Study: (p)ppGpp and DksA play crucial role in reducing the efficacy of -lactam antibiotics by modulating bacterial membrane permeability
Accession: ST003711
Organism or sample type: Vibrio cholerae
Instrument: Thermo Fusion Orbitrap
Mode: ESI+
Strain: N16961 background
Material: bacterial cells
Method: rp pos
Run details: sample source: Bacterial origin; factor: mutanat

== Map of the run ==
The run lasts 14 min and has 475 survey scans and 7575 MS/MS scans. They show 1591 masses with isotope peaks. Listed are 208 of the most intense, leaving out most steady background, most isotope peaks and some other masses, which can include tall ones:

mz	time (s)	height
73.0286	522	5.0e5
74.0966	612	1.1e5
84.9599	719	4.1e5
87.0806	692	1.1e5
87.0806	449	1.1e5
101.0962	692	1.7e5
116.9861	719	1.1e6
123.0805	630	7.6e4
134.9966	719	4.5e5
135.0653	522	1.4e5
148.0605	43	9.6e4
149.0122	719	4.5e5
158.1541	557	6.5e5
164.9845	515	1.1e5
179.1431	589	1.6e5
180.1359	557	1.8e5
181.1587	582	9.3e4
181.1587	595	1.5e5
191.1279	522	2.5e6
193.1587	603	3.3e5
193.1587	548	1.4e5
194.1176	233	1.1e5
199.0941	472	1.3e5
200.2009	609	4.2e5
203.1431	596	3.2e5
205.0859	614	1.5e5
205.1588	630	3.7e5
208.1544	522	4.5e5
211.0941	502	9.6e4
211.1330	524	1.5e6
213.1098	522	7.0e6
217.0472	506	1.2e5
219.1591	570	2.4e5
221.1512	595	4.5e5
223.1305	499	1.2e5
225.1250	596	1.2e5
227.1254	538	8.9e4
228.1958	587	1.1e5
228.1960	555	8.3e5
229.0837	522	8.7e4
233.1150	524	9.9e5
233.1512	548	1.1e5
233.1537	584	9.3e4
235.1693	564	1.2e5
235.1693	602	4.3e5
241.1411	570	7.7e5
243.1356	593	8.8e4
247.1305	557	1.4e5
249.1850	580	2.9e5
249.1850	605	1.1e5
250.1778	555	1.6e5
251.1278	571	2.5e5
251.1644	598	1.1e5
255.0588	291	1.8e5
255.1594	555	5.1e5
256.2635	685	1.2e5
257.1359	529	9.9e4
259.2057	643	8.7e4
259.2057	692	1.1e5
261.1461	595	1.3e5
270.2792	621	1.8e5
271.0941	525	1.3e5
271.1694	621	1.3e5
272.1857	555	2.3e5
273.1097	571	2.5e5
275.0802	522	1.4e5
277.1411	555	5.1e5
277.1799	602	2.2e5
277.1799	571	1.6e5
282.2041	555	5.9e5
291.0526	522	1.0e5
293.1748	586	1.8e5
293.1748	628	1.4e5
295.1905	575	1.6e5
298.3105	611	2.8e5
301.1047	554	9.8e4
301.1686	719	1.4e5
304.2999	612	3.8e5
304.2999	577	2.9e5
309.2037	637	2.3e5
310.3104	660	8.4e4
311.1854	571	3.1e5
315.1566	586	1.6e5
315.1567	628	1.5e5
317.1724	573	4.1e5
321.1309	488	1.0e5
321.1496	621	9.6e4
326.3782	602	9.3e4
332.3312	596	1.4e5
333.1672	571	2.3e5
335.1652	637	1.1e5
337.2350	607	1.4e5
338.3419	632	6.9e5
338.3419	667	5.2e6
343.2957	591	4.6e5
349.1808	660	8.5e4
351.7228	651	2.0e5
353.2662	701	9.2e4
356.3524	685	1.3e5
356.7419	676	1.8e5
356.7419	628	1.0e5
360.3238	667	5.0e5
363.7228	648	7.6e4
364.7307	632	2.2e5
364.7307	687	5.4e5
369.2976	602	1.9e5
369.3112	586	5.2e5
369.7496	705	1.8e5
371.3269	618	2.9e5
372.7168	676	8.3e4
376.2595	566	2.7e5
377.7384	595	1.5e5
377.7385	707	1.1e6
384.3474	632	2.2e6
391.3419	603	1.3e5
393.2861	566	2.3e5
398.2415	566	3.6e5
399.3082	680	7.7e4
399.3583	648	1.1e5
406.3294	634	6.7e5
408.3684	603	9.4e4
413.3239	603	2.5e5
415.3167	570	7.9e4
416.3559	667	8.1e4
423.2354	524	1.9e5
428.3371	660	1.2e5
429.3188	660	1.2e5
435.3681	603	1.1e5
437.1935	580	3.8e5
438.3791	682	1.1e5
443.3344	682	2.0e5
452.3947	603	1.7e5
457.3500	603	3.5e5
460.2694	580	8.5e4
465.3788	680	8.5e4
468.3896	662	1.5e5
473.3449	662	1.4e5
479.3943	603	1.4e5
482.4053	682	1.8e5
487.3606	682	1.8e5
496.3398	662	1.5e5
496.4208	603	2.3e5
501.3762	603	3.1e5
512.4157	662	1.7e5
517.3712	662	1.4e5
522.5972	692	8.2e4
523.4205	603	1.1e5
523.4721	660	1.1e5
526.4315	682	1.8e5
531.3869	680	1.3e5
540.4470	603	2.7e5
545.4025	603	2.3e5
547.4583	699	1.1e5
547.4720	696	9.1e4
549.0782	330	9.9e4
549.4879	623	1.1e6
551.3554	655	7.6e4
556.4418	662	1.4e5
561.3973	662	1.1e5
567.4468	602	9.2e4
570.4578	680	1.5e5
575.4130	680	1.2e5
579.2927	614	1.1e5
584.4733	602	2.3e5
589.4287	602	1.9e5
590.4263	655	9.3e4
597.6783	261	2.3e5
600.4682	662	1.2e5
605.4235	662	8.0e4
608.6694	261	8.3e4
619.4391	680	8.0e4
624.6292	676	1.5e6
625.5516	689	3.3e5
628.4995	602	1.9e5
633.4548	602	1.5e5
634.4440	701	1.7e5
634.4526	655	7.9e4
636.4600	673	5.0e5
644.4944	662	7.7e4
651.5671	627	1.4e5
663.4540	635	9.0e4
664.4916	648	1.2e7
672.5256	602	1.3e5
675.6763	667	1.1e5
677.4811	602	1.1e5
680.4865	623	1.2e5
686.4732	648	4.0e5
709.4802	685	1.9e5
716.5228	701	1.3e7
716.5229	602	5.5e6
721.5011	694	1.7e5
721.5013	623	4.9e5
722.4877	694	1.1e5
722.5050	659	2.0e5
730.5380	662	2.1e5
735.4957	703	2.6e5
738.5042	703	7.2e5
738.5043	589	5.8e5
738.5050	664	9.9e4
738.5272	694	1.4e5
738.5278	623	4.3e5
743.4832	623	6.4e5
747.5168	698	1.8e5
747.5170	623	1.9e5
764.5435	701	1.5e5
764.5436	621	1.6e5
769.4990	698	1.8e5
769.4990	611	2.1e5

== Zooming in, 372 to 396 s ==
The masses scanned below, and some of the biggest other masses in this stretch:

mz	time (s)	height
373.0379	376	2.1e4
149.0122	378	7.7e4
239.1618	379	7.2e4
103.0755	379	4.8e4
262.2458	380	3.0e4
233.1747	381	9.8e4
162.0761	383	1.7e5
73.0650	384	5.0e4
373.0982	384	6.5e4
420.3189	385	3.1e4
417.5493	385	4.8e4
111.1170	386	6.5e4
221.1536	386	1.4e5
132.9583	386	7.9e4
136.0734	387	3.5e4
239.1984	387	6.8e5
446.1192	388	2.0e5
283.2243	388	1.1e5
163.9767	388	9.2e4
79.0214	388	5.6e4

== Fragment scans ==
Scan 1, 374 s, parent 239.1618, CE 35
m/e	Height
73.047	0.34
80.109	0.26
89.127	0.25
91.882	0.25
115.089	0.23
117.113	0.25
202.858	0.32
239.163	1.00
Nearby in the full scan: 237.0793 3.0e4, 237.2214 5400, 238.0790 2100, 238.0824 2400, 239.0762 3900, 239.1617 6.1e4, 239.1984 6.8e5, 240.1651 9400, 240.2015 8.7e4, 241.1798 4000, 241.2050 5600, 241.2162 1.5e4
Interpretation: Likely siloxane background ion. A better scan would help confirm this. Estimated probability 0.93. The spectrum may be mixed.

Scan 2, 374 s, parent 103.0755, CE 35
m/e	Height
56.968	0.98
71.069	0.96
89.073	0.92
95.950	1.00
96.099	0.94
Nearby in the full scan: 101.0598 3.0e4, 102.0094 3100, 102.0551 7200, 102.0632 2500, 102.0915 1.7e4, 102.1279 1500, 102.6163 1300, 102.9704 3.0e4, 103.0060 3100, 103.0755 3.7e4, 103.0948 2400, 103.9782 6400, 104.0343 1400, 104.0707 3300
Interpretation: Likely formula C5H10O2 ([M+H]+, ion C5H11O2+). Much of the strong signal is not assigned to this ion.

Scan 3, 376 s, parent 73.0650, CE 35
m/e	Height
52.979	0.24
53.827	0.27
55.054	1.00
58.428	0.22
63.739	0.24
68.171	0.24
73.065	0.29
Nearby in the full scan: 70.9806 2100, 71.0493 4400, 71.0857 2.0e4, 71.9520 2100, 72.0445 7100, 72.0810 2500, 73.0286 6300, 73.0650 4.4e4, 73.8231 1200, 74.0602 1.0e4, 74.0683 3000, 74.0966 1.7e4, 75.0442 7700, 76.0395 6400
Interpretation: The ion is C4H9O+. A better scan would help confirm this.

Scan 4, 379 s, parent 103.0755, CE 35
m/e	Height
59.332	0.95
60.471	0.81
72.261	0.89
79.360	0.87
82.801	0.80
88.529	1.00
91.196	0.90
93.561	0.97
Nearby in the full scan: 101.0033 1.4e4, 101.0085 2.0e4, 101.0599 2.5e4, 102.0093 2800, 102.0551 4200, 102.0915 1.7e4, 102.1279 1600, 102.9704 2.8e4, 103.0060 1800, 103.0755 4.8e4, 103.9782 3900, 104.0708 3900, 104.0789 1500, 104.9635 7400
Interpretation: Ion formula probably C5H11O2+. A better scan would help confirm this. Much of the strong signal is not assigned to this ion.

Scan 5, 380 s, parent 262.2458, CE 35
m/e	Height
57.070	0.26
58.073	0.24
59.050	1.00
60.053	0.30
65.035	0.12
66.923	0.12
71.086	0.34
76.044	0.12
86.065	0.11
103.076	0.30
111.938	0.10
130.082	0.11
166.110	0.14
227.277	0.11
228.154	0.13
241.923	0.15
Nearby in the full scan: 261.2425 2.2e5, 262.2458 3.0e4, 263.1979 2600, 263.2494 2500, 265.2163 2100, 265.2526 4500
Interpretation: The ion is C15H33O3+. Estimated probability 0.92. Likely class: Organooxygen compounds. The selected precursor is its M+1 isotope peak.

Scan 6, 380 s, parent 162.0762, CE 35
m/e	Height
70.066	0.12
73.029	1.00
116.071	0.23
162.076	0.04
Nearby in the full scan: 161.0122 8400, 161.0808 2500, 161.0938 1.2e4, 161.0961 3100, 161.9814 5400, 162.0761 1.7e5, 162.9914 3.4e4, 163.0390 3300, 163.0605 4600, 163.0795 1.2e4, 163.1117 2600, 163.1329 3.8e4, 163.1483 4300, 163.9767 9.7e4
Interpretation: The ion is C6H12NO4+. Estimated probability 0.99.
Peaks: 162.076 C6H12NO4+ (precursor); 116.071 C5H10NO2+ loss of CH2O2; 73.029 C3H5O2+ loss of C3H7NO2; 70.066 C4H8N+ loss of C2H4O4

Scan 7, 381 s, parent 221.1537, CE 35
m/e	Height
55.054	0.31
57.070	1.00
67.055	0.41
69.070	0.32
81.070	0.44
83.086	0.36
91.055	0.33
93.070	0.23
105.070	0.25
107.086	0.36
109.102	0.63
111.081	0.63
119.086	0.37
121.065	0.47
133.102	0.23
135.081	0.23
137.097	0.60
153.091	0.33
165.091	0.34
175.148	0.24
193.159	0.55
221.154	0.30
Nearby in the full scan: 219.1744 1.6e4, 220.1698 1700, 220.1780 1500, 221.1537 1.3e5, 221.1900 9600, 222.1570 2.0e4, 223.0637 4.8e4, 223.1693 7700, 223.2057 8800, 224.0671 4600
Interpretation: The ion is C14H21O2+. Estimated probability 1.00.
Peaks: 221.154 C14H21O2+ (precursor); 193.159 C13H21O+ loss of CO; 175.148 C13H19+ loss of CH2O2; 165.091 C10H13O2+ loss of C4H8; 153.091 C9H13O2+ loss of C5H8; 137.097 C9H13O+ loss of C5H8O; 135.081 C9H11O+ loss of C5H10O; 133.102 C10H13+ loss of C4H8O2; 121.065 C8H9O+; 119.086 C9H11+; 111.081 C7H11O+; 109.102 C8H13+; 107.086 C8H11+; 105.070 C8H9+; 93.070 C7H9+; 91.055 C7H7+; 83.086 C6H11+; 81.070 C6H9+; 69.070 C5H9+; 67.055 C5H7+; 57.070 C4H9+; 55.054 C4H7+

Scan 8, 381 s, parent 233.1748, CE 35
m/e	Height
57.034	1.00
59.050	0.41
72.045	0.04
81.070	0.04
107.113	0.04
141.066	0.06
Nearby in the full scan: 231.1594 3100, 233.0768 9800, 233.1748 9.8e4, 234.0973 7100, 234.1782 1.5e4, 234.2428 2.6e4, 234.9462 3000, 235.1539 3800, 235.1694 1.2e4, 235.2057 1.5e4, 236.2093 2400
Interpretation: The ion is C12H25O4+. Estimated probability 0.98.
Peaks: 81.070 C6H9+; 59.050 C3H7O+; 57.034 C3H5O+
Ranked candidates: C=CCOCC(C)OCC(C)OCC(C)O as [M+H]+: 5%; Tetrapropylene glycol, CC(O)COC(C)COC(C)COC(C)CO as [M+H-H2O]+: 5%; none of these: 90%

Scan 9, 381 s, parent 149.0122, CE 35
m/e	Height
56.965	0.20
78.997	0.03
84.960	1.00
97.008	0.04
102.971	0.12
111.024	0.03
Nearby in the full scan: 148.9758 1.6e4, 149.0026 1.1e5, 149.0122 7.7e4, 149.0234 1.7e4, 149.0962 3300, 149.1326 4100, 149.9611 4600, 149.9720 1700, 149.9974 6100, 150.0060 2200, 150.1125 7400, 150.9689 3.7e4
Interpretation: Likely calcium adduct ion: CaC3H9O4+. Estimated probability 0.96. The spectrum may be mixed.

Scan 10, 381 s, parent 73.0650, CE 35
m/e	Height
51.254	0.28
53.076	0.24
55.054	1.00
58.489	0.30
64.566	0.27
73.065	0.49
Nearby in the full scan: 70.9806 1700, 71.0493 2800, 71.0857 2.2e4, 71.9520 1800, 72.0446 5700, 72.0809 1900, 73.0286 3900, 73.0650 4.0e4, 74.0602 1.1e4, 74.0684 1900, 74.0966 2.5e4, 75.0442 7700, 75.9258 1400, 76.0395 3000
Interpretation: The ion is C4H9O+. A better scan would help confirm this.

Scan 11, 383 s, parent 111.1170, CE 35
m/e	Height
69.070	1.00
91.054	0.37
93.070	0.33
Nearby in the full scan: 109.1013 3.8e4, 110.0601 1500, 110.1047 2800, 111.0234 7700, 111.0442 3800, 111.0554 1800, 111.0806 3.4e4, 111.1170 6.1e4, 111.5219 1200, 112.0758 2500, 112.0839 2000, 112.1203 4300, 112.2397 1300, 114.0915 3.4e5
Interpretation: The ion is C8H15+. Estimated probability 0.99.
Peaks: 69.070 C5H9+ loss of C3H6

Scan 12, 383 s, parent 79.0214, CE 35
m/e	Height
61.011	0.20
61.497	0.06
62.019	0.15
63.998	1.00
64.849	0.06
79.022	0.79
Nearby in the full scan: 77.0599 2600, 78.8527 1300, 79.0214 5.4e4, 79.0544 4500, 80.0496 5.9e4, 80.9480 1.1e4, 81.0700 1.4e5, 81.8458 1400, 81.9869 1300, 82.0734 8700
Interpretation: [M+H]+ of C2H6OS: Dimethyl sulfoxide, C[S+](C)[O-]. Estimated probability 0.90.
Peaks: 79.022 C2H7OS+ (precursor); 61.011 C2H5S+ loss of H2O
Ranked candidates for C2H6OS [M+H]+: Dimethyl sulfoxide, C[S+](C)[O-]: 90%; none of these: 10%

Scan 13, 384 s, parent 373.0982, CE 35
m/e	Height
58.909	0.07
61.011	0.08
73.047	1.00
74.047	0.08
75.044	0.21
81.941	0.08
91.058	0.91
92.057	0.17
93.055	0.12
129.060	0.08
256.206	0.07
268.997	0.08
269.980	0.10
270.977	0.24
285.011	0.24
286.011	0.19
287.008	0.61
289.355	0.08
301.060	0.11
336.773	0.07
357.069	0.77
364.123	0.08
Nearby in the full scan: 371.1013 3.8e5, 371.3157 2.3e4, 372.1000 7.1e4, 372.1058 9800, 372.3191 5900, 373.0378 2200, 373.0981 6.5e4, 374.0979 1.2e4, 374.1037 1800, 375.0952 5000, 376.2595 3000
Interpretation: Likely siloxane background ion. Estimated probability 0.95.

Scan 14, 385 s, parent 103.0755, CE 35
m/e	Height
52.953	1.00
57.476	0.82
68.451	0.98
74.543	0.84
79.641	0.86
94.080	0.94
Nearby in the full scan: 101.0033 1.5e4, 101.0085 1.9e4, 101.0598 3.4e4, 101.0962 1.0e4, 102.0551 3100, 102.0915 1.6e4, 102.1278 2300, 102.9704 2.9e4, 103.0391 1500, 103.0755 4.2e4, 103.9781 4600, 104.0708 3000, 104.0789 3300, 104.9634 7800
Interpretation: Ion formula probably C5H11O2+. A better scan would help confirm this. Much of the strong signal is not assigned to this ion.

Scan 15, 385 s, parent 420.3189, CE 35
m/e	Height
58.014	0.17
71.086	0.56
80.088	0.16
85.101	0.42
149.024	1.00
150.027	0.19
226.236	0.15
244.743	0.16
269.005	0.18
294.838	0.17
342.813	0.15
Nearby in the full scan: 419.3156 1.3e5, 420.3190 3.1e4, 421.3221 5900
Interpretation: [M+H]+ of C26H42O4; a weak lead is Diisononyl phthalate, CC(C)CCCCCCOC(=O)c1ccccc1C(=O)OCCCCCCC(C)C or something close to it. The selected precursor is its M+1 isotope peak. Estimated probability 0.54.

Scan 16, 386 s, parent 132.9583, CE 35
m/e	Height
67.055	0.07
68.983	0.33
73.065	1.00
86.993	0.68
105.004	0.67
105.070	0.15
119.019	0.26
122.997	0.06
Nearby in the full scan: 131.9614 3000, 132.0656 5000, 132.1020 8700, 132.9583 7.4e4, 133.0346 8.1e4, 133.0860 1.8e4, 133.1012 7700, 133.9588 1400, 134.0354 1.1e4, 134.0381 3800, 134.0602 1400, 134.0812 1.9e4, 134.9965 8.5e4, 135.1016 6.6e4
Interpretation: No formula scored well. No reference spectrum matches. The spectrum may be mixed.

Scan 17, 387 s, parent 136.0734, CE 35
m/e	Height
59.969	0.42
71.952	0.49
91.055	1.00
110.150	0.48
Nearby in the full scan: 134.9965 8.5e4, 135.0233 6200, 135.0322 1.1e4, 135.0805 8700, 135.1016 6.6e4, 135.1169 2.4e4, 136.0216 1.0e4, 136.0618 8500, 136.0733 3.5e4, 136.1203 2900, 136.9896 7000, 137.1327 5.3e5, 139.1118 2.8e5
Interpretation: The ion is C6H11NNaO+. This ion alone may not settle the call.

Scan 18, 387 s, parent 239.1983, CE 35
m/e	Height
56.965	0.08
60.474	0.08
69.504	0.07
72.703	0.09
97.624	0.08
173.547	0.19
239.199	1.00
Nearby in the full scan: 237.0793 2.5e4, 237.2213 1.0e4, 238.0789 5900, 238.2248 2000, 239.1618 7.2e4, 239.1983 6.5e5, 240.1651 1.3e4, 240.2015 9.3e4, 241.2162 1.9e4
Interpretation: Ion formula probably C13H28NaO2+. This ion alone may not settle the call.

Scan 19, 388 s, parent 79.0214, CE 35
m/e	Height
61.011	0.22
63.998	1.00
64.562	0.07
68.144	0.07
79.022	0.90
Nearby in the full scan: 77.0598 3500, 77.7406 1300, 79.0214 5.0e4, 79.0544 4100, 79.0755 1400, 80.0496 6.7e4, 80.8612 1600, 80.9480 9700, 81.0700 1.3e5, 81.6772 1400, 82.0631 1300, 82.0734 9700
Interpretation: [M+H]+ of C2H6OS: Dimethyl sulfoxide, C[S+](C)[O-]. Estimated probability 0.90.
Peaks: 79.022 C2H7OS+ (precursor); 61.011 C2H5S+ loss of H2O
Ranked candidates for C2H6OS [M+H]+: Dimethyl sulfoxide, C[S+](C)[O-]: 90%; none of these: 10%

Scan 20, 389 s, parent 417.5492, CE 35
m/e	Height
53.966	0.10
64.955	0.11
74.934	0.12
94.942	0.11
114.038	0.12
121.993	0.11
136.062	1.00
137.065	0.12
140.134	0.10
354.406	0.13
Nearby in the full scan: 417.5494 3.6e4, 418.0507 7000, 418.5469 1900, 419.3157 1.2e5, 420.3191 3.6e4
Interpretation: Likely multiply charged ion. This ion alone may not settle the call. Estimated probability 0.90.

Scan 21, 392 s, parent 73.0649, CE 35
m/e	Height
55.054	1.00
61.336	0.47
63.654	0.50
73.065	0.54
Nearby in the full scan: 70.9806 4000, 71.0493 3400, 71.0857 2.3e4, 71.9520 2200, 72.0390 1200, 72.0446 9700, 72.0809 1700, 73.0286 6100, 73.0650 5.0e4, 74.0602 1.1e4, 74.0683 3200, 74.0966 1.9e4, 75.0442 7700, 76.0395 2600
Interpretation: The ion is C4H9O+. A better scan would help confirm this. Estimated probability 0.97.
Peaks: 73.065 C4H9O+ (precursor); 55.054 C4H7+ loss of H2O
Ranked candidates for C4H8O [M+H]+: 2-methylpropanal, CC(C)C=O: 13%; Butanone, CCC(C)=O: 7%; Butanal, CCCC=O: 4%; none of these: 76%

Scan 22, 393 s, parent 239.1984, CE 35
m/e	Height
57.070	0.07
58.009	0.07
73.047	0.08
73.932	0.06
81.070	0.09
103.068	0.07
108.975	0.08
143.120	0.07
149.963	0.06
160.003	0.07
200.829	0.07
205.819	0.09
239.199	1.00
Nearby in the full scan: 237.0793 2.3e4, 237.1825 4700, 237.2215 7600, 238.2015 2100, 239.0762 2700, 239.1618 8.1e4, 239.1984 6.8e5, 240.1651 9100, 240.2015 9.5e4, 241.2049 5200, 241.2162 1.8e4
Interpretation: Likely siloxane background ion. A better scan would help confirm this. Estimated probability 0.93.

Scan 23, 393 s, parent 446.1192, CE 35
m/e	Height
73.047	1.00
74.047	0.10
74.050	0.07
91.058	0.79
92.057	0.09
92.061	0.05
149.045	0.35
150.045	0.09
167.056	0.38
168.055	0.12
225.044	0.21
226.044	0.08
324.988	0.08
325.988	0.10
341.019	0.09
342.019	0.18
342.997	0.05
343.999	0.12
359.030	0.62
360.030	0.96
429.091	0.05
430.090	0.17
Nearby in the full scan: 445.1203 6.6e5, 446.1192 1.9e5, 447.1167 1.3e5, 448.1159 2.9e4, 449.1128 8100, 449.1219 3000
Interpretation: Likely siloxane background ion. Estimated probability 0.95.

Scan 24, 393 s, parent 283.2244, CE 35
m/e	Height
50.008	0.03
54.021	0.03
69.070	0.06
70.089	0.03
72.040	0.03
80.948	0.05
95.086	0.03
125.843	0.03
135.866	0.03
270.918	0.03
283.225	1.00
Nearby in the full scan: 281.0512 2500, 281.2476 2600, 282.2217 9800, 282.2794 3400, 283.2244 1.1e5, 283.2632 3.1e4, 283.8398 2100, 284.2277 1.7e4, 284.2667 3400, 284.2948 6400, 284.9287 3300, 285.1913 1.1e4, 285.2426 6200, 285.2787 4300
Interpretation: The ion is C15H32NaO3+. This ion alone may not settle the call.

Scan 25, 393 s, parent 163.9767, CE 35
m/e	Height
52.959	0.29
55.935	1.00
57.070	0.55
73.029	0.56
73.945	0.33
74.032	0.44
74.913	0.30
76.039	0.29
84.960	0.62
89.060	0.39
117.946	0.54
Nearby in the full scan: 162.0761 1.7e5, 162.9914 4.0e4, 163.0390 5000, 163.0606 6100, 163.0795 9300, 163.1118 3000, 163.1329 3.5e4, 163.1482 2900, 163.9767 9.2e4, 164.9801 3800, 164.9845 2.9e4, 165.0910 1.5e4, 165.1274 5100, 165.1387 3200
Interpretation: Likely iron adduct ion: FeC3H8O4+. A better scan would help confirm this. Estimated probability 0.83.

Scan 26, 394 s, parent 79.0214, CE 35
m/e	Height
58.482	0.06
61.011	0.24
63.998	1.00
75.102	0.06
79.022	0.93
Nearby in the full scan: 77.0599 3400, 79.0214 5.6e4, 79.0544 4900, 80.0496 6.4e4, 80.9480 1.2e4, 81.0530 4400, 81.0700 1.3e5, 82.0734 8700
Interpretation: [M+H]+ of C2H6OS; a weak lead is Dimethyl sulfoxide, C[S+](C)[O-] or something close to it. Estimated probability 0.52.
Peaks: 79.022 C2H7OS+ (precursor); 61.011 C2H5S+ loss of H2O
Ranked candidates for C2H6OS [M+H]+: Dimethyl sulfoxide, C[S+](C)[O-]: 41%; 2-Mercaptoethanol, OCCS: 13%; 1-sulfanylethanol, CC(O)S: 5%; none of these: 41%

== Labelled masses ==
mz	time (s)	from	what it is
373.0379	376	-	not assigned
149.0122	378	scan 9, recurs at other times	probably a calcium adduct ion (perhaps background, or a peak's tail)
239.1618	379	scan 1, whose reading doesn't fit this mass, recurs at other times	not assigned (perhaps background, or a peak's tail)
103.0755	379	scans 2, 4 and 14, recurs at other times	probably C5H10O2 [M+H]+ (the spectrum may be mixed) (perhaps background, or a peak's tail)
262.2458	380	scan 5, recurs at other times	perhaps an isotope peak of C15H33O3+ (perhaps background, or a peak's tail)
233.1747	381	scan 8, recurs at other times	C12H25O4+ (perhaps background, or a peak's tail)
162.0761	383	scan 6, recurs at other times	C6H12NO4+ (perhaps background, or a peak's tail)
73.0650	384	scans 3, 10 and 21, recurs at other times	probably C4H9O+ (perhaps background, or a peak's tail)
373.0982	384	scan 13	probably a siloxane background ion
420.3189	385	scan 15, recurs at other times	perhaps an isotope peak of C26H43O4+ (perhaps background, or a peak's tail)
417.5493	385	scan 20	probably a multiply charged ion
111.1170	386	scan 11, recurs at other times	C8H15+ (perhaps background, or a peak's tail)
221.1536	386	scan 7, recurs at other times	C14H21O2+ (perhaps background, or a peak's tail)
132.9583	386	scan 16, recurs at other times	not assigned (perhaps background, or a peak's tail)
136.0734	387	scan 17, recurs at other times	probably C6H11NNaO+ (perhaps background, or a peak's tail)
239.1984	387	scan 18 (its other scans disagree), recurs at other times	tentatively C13H28NaO2+ (perhaps background, or a peak's tail)
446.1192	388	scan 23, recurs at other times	probably a siloxane background ion (perhaps background, or a peak's tail)
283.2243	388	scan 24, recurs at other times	probably C15H32NaO3+ (perhaps background, or a peak's tail)
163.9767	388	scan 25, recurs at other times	probably an iron adduct ion (perhaps background, or a peak's tail)
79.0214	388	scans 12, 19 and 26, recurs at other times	Dimethyl sulfoxide, C2H6OS [M+H]+, usually a lab contaminant (perhaps background, or a peak's tail)